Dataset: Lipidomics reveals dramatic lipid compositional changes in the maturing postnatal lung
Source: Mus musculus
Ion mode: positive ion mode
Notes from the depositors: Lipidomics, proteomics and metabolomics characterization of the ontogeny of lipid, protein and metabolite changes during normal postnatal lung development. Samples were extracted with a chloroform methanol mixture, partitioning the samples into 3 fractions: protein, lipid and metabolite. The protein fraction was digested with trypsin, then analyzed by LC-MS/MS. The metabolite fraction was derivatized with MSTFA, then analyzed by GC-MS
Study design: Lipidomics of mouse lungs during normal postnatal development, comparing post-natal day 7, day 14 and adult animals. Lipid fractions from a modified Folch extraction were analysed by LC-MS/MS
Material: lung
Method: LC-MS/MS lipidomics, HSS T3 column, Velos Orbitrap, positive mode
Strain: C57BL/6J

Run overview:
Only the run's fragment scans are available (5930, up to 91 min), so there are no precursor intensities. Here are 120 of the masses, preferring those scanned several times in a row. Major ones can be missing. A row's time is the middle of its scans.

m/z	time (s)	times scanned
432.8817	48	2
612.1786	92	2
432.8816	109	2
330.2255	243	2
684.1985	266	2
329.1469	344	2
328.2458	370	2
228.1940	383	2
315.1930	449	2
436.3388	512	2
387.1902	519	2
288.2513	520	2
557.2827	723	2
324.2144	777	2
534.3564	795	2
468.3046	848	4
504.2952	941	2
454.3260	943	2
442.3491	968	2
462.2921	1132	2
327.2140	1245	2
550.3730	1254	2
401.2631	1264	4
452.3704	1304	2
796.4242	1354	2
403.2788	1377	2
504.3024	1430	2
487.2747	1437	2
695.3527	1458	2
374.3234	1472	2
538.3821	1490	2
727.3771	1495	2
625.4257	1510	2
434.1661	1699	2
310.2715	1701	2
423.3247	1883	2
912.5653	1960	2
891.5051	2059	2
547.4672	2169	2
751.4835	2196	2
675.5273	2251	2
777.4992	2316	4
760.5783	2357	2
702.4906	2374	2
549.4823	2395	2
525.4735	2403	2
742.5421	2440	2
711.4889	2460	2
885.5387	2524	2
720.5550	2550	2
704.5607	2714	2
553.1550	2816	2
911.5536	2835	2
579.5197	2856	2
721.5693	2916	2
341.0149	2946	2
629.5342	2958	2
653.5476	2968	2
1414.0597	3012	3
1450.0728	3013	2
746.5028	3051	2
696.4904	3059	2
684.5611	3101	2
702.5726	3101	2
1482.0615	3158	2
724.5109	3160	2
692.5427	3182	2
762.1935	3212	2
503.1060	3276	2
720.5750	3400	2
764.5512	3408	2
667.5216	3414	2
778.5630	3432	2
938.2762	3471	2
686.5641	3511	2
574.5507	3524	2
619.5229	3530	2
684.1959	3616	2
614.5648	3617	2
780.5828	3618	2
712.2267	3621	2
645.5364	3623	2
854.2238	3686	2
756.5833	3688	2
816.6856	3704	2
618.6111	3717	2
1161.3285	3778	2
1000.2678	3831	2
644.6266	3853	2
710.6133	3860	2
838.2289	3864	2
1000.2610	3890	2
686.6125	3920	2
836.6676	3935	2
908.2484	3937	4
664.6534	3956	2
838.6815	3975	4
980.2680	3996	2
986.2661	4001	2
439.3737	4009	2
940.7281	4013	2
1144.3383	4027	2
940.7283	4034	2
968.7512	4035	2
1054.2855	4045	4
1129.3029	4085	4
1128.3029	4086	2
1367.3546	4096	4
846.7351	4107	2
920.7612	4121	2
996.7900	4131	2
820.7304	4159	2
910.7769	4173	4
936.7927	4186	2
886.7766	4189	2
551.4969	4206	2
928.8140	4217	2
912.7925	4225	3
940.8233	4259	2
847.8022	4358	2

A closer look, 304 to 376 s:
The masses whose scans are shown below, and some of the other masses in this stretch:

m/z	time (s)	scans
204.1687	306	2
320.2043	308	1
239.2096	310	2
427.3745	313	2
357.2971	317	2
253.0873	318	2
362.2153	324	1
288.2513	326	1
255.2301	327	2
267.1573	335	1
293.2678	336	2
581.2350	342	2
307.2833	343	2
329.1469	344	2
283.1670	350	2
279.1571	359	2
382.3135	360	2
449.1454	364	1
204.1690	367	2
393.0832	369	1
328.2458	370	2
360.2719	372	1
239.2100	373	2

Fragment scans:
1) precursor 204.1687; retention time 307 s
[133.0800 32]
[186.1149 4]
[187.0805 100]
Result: Ion formula C9H22N3O2+; adduct and structure open. A better scan would help confirm this. Some main peaks are unassigned, so the spectrum may be mixed.

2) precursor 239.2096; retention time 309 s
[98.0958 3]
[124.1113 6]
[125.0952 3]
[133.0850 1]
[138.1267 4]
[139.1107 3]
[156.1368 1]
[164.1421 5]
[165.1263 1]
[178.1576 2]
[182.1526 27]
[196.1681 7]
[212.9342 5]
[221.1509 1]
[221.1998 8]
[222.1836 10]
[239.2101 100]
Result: Ion C14H27N2O+, likely [M+H]+ of C14H26N2O; structure open. Estimated probability 0.71.
Assigned peaks:
- 239.2101 C14H27N2O+ (precursor)
- 222.1836 C14H24NO+ loss of NH3
- 221.1998 C14H25N2+ loss of H2O
- 196.1681 C12H22NO+ loss of C2H5N
- 182.1526 C11H20NO+ loss of C3H7N
- 178.1576 C12H20N+ loss of C2H7NO
- 164.1421 C11H18N+ loss of C3H9NO
- 139.1107 C9H15O+
- 138.1267 C9H16N+
- 125.0952 C8H13O+
- 124.1113 C8H14N+
- 98.0958 C6H12N+

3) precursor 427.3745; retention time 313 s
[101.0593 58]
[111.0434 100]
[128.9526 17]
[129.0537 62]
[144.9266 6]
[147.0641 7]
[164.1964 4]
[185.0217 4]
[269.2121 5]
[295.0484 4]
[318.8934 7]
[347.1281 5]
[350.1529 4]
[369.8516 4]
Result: Ion C26H51O4+, likely [M+H]+ of C26H50O4; structure open. Estimated probability 0.98. Likely class: Fatty Acyls.
Assigned peaks:
- 147.0641 C6H11O4+
- 129.0537 C6H9O3+
- 111.0434 C6H7O2+
- 101.0593 C5H9O2+
Possible structures for C26H50O4 [M+H]+ (probability):
- bis(8-methylnonyl) hexanedioate, CC(C)CCCCCCCOC(=O)CCCCC(=O)OCCCCCCCC(C)C: 21%
- didecyl hexanedioate, CCCCCCCCCCOC(=O)CCCCC(=O)OCCCCCCCCCC: 8%
- bis(5-methyl-2-propan-2-ylhexyl) hexanedioate, CC(C)CCC(COC(=O)CCCCC(=O)OCC(CCC(C)C)C(C)C)C(C)C: 3%
- not listed: 68%

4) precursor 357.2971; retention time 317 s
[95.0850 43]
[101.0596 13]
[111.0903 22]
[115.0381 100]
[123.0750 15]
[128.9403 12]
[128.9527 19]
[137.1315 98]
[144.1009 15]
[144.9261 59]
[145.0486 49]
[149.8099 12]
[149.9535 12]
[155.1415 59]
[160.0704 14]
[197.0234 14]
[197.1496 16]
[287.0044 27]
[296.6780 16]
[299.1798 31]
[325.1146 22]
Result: Best ion formula, uncertain: C21H41O4+. Estimated probability 0.78.
Assigned peaks:
- 155.1415 C10H19O+
- 145.0486 C6H9O4+
- 137.1315 C10H17+
- 115.0381 C5H7O3+
- 101.0596 C5H9O2+
- 95.0850 C7H11+

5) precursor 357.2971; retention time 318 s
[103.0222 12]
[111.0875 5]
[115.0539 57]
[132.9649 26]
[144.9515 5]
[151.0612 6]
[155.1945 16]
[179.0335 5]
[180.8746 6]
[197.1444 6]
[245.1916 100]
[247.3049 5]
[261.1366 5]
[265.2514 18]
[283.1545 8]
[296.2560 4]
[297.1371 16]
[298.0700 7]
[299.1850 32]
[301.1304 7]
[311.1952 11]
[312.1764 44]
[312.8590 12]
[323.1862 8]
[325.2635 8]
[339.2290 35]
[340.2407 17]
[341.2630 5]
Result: Best ion formula, uncertain: C21H41O4+. Some main peaks are unassigned, so the spectrum may be mixed.

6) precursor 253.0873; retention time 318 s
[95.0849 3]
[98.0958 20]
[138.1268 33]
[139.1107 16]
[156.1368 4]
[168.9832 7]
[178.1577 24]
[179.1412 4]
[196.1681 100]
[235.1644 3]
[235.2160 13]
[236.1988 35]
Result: By mass alone: 139.1107 C9H15O+. No formula scored well. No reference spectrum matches.

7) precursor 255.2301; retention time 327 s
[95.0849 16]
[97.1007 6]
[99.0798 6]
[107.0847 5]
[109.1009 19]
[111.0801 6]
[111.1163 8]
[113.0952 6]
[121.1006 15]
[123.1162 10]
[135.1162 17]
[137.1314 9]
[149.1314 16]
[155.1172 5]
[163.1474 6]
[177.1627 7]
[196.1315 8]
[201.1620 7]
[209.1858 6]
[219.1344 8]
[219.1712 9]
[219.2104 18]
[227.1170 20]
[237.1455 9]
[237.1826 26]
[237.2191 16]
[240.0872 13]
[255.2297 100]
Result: Ion formula C16H31O2+; adduct and structure open.

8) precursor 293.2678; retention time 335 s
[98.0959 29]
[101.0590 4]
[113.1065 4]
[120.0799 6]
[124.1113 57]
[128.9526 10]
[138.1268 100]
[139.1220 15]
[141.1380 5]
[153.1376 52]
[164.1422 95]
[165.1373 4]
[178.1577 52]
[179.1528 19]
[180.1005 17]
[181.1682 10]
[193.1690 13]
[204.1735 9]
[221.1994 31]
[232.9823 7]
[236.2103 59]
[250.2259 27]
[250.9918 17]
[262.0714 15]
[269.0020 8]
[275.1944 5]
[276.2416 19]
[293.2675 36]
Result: Ion C17H33N4+, likely [M+H]+ of C17H32N4; structure open. Estimated probability 0.95.
Assigned peaks:
- 293.2675 C17H33N4+ (precursor)
- 276.2416 C17H30N3+ loss of NH3
- 250.2259 C15H28N3+ loss of C2H5N
- 236.2103 C14H26N3+ loss of C3H7N
- 221.1994 C14H25N2+ loss of C3H8N2
- 204.1735 C14H22N+ loss of C3H11N3
- 193.1690 C12H21N2+
- 181.1682 C11H21N2+
- 179.1528 C11H19N2+
- 178.1577 C12H20N+
- 165.1373 C10H17N2+
- 164.1422 C11H18N+
- 153.1376 C9H17N2+
- 141.1380 C8H17N2+
- 139.1220 C8H15N2+
- 138.1268 C9H16N+
- 124.1113 C8H14N+
- 120.0799 C8H10N+
- 98.0959 C6H12N+

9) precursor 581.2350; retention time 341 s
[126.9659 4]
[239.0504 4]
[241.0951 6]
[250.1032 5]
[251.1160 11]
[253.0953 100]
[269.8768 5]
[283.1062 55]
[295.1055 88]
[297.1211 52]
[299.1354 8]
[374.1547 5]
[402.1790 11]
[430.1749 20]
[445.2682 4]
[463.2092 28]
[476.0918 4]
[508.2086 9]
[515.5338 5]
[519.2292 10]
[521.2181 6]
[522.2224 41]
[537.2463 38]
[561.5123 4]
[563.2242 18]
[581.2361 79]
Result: Ion C33H33N4O6+, likely [M+H]+ of C33H32N4O6; structure open. Estimated probability 0.74. Likely class: Tetrapyrroles and derivatives.
Assigned peaks:
- 581.2361 C33H33N4O6+ (precursor)
- 563.2242 C33H31N4O5+ loss of H2O
- 537.2463 C32H33N4O4+ loss of CO2
- 508.2086 C32H30NO5+ loss of CH3N3O
- 402.1790 C24H24N3O3+
- 297.1211 C17H17N2O3+
- 295.1055 C17H15N2O3+
- 283.1062 C16H15N2O3+
- 253.0953 C15H13N2O2+
- 251.1160 C16H15N2O+
- 241.0951 C14H13N2O2+
Possible structures for C33H32N4O6 [M+H]+ (probability):
- C#CC1=C(C)C(=O)NC1=Cc1[nH]c(C=C2N=C(C=C3NC(=O)C(C=C)=C3C)C(C)=C2CCC(=O)O)c(CCC(=O)O)c1C (in silico): 7%
- C=CC1=C(C)C(=Cc2[nH]c(C=C3NC(=O)C(C=CC(=O)O)=C3C)c(C)c2C=C)N=C1C=C1NC(=O)C(CCC(=O)O)=C1C (in silico): 3%
- not listed: 90%

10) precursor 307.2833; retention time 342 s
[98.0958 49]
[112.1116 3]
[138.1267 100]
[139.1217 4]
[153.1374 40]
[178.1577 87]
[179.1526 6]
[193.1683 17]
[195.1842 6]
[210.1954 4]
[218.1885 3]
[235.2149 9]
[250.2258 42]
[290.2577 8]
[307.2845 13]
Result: Ion C18H35N4+, likely [M+H]+ of C18H34N4; structure open. Estimated probability 0.99.
Assigned peaks:
- 307.2845 C18H35N4+ (precursor)
- 290.2577 C18H32N3+ loss of NH3
- 250.2258 C15H28N3+ loss of C3H7N
- 235.2149 C15H27N2+ loss of C3H8N2
- 195.1842 C12H23N2+
- 193.1683 C12H21N2+
- 179.1526 C11H19N2+
- 178.1577 C12H20N+
- 153.1374 C9H17N2+
- 138.1267 C9H16N+
- 98.0958 C6H12N+
Possible structures for C18H34N4 [M+H]+ (probability):
- CC1(C)CC(=NN=C2CC(C)(C)NC(C)(C)C2)CC(C)(C)N1: 22%
- CCC1CC(=NN=C2CC(C)(C)NC(C)(C)C2)CC(C)(C)N1: 9%
- not listed: 69%

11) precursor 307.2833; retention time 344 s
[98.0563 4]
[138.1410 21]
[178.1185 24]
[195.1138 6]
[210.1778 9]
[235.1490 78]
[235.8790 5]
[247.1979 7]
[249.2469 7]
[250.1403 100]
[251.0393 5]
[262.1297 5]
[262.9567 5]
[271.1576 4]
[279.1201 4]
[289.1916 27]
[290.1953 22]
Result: Ion formula C18H35N4+; adduct and structure open. A better scan would help confirm this. Some main peaks are unassigned, so the spectrum may be mixed.

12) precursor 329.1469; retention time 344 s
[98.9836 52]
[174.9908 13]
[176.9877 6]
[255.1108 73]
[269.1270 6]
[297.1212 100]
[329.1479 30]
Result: Ion C18H21N2O4+, likely [M+H]+ of C18H20N2O4; structure open. Estimated probability 0.92.
Assigned peaks:
- 329.1479 C18H21N2O4+ (precursor)
- 297.1212 C17H17N2O3+ loss of CH4O
- 269.1270 C16H17N2O2+ loss of C2H4O2
- 255.1108 C15H15N2O2+ loss of C3H6O2
Possible structures for C18H20N2O4 [M+H]+ (probability):
- C=CC1=C(C)C(=O)NC1=Cc1[nH]c(C=O)c(CCC(=O)OC)c1C: 7%
- CCC1=C2CCc3c([nH]c(C=O)c3CCC(=O)OC)C=C2NC1=O: 7%
- C=CC1=C(C)C(=Cc2[nH]c(C=O)c(CCC(=O)OC)c2C)NC1=O: 7%
- not listed: 79%

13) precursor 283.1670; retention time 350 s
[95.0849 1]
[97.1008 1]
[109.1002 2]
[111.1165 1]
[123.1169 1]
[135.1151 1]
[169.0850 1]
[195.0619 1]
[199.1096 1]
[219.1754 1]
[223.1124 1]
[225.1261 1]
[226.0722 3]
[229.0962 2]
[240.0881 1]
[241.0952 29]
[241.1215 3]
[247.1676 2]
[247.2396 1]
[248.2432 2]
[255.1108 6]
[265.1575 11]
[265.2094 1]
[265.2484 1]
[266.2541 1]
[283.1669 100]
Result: Best ion formula, uncertain: C19H23O2+.

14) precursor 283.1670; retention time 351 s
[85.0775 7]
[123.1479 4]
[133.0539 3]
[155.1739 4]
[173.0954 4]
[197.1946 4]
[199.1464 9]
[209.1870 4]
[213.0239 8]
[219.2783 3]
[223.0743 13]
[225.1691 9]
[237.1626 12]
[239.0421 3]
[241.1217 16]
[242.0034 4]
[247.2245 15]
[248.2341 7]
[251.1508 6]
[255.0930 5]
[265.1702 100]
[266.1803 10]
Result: Best ion formula, uncertain: C19H23O2+. Some main peaks are unassigned, so the spectrum may be mixed.

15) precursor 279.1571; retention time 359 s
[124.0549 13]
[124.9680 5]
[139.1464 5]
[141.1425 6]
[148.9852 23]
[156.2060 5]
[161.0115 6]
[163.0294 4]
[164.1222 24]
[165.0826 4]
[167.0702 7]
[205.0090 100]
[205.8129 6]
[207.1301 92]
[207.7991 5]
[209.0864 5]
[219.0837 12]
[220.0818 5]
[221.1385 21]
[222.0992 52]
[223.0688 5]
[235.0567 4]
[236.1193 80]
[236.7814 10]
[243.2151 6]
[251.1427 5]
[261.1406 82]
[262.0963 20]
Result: Best ion formula, uncertain: C16H23O4+. A better scan would help confirm this. Some main peaks are unassigned, so the spectrum may be mixed.

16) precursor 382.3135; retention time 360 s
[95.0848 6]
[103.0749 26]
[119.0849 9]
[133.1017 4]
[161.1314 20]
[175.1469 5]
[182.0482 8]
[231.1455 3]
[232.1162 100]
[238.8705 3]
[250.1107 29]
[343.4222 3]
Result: By mass alone: 161.1314 C12H17+, 119.0849 C9H11+, 103.0749 C5H11O2+, 95.0848 C7H11+. No formula scored well. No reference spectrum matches.

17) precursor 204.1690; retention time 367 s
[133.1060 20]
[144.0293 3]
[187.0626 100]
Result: Ion formula C9H22N3O2+; adduct and structure open. A better scan would help confirm this. Some main peaks are unassigned, so the spectrum may be mixed.

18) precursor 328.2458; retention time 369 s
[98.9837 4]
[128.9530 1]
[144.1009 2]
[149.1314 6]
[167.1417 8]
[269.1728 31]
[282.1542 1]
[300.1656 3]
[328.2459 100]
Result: Ion formula C18H34NO4+; adduct and structure open. Estimated probability 1.00. Likely class: Fatty Acyls.
Assigned peaks:
- 328.2459 C18H34NO4+ (precursor)
- 269.1728 C15H25O4+ loss of C3H9N
- 167.1417 C11H19O+
- 149.1314 C11H17+
- 144.1009 C7H14NO2+

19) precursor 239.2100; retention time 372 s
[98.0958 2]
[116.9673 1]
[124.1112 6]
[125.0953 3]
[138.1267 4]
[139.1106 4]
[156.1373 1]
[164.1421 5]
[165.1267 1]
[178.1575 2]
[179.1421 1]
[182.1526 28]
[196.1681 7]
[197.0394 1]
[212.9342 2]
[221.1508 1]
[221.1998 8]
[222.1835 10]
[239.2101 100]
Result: Ion C14H27N2O+, likely [M+H]+ of C14H26N2O; structure open. Estimated probability 0.72.
Assigned peaks:
- 239.2101 C14H27N2O+ (precursor)
- 222.1835 C14H24NO+ loss of NH3
- 221.1998 C14H25N2+ loss of H2O
- 196.1681 C12H22NO+ loss of C2H5N
- 182.1526 C11H20NO+ loss of C3H7N
- 178.1575 C12H20N+ loss of C2H7NO
- 164.1421 C11H18N+ loss of C3H9NO
- 139.1106 C9H15O+
- 138.1267 C9H16N+
- 125.0953 C8H13O+
- 124.1112 C8H14N+
- 98.0958 C6H12N+

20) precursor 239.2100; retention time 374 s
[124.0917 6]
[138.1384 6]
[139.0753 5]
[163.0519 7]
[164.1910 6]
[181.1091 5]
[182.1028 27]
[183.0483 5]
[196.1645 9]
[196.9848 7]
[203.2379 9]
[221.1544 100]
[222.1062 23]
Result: Ion formula C14H27N2O+; adduct and structure open. A better scan would help confirm this. Some main peaks are unassigned, so the spectrum may be mixed.

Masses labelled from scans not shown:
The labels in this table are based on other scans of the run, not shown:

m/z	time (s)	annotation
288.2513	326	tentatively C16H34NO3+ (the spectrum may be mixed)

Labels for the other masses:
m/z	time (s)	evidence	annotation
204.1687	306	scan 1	probably C9H22N3O2+ (the spectrum may be mixed)
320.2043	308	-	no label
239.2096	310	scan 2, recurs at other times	probably C14H26N2O [M+H]+ (perhaps background, or a peak's tail)
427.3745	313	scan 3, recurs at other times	probably C26H50O4 [M+H]+ (perhaps background, or a peak's tail)
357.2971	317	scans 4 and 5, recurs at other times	tentatively C21H41O4+ (perhaps background, or a peak's tail)
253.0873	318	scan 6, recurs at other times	no label (perhaps background, or a peak's tail)
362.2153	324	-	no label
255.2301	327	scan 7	probably C16H31O2+
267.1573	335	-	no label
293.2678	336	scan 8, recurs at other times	probably C17H32N4 [M+H]+ (perhaps background, or a peak's tail)
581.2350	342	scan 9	probably C33H32N4O6 [M+H]+
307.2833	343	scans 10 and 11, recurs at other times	probably C18H34N4 [M+H]+ (perhaps background, or a peak's tail)
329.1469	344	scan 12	probably C18H20N2O4 [M+H]+
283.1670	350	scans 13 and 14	tentatively C19H23O2+
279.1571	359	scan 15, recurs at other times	tentatively C16H23O4+ (the spectrum may be mixed) (perhaps background, or a peak's tail)
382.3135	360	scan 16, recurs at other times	no label (perhaps background, or a peak's tail)
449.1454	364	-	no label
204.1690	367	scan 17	probably C9H22N3O2+ (the spectrum may be mixed)
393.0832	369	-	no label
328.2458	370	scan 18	C18H34NO4+
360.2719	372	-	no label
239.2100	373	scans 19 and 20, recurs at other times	probably C14H26N2O [M+H]+ (perhaps background, or a peak's tail)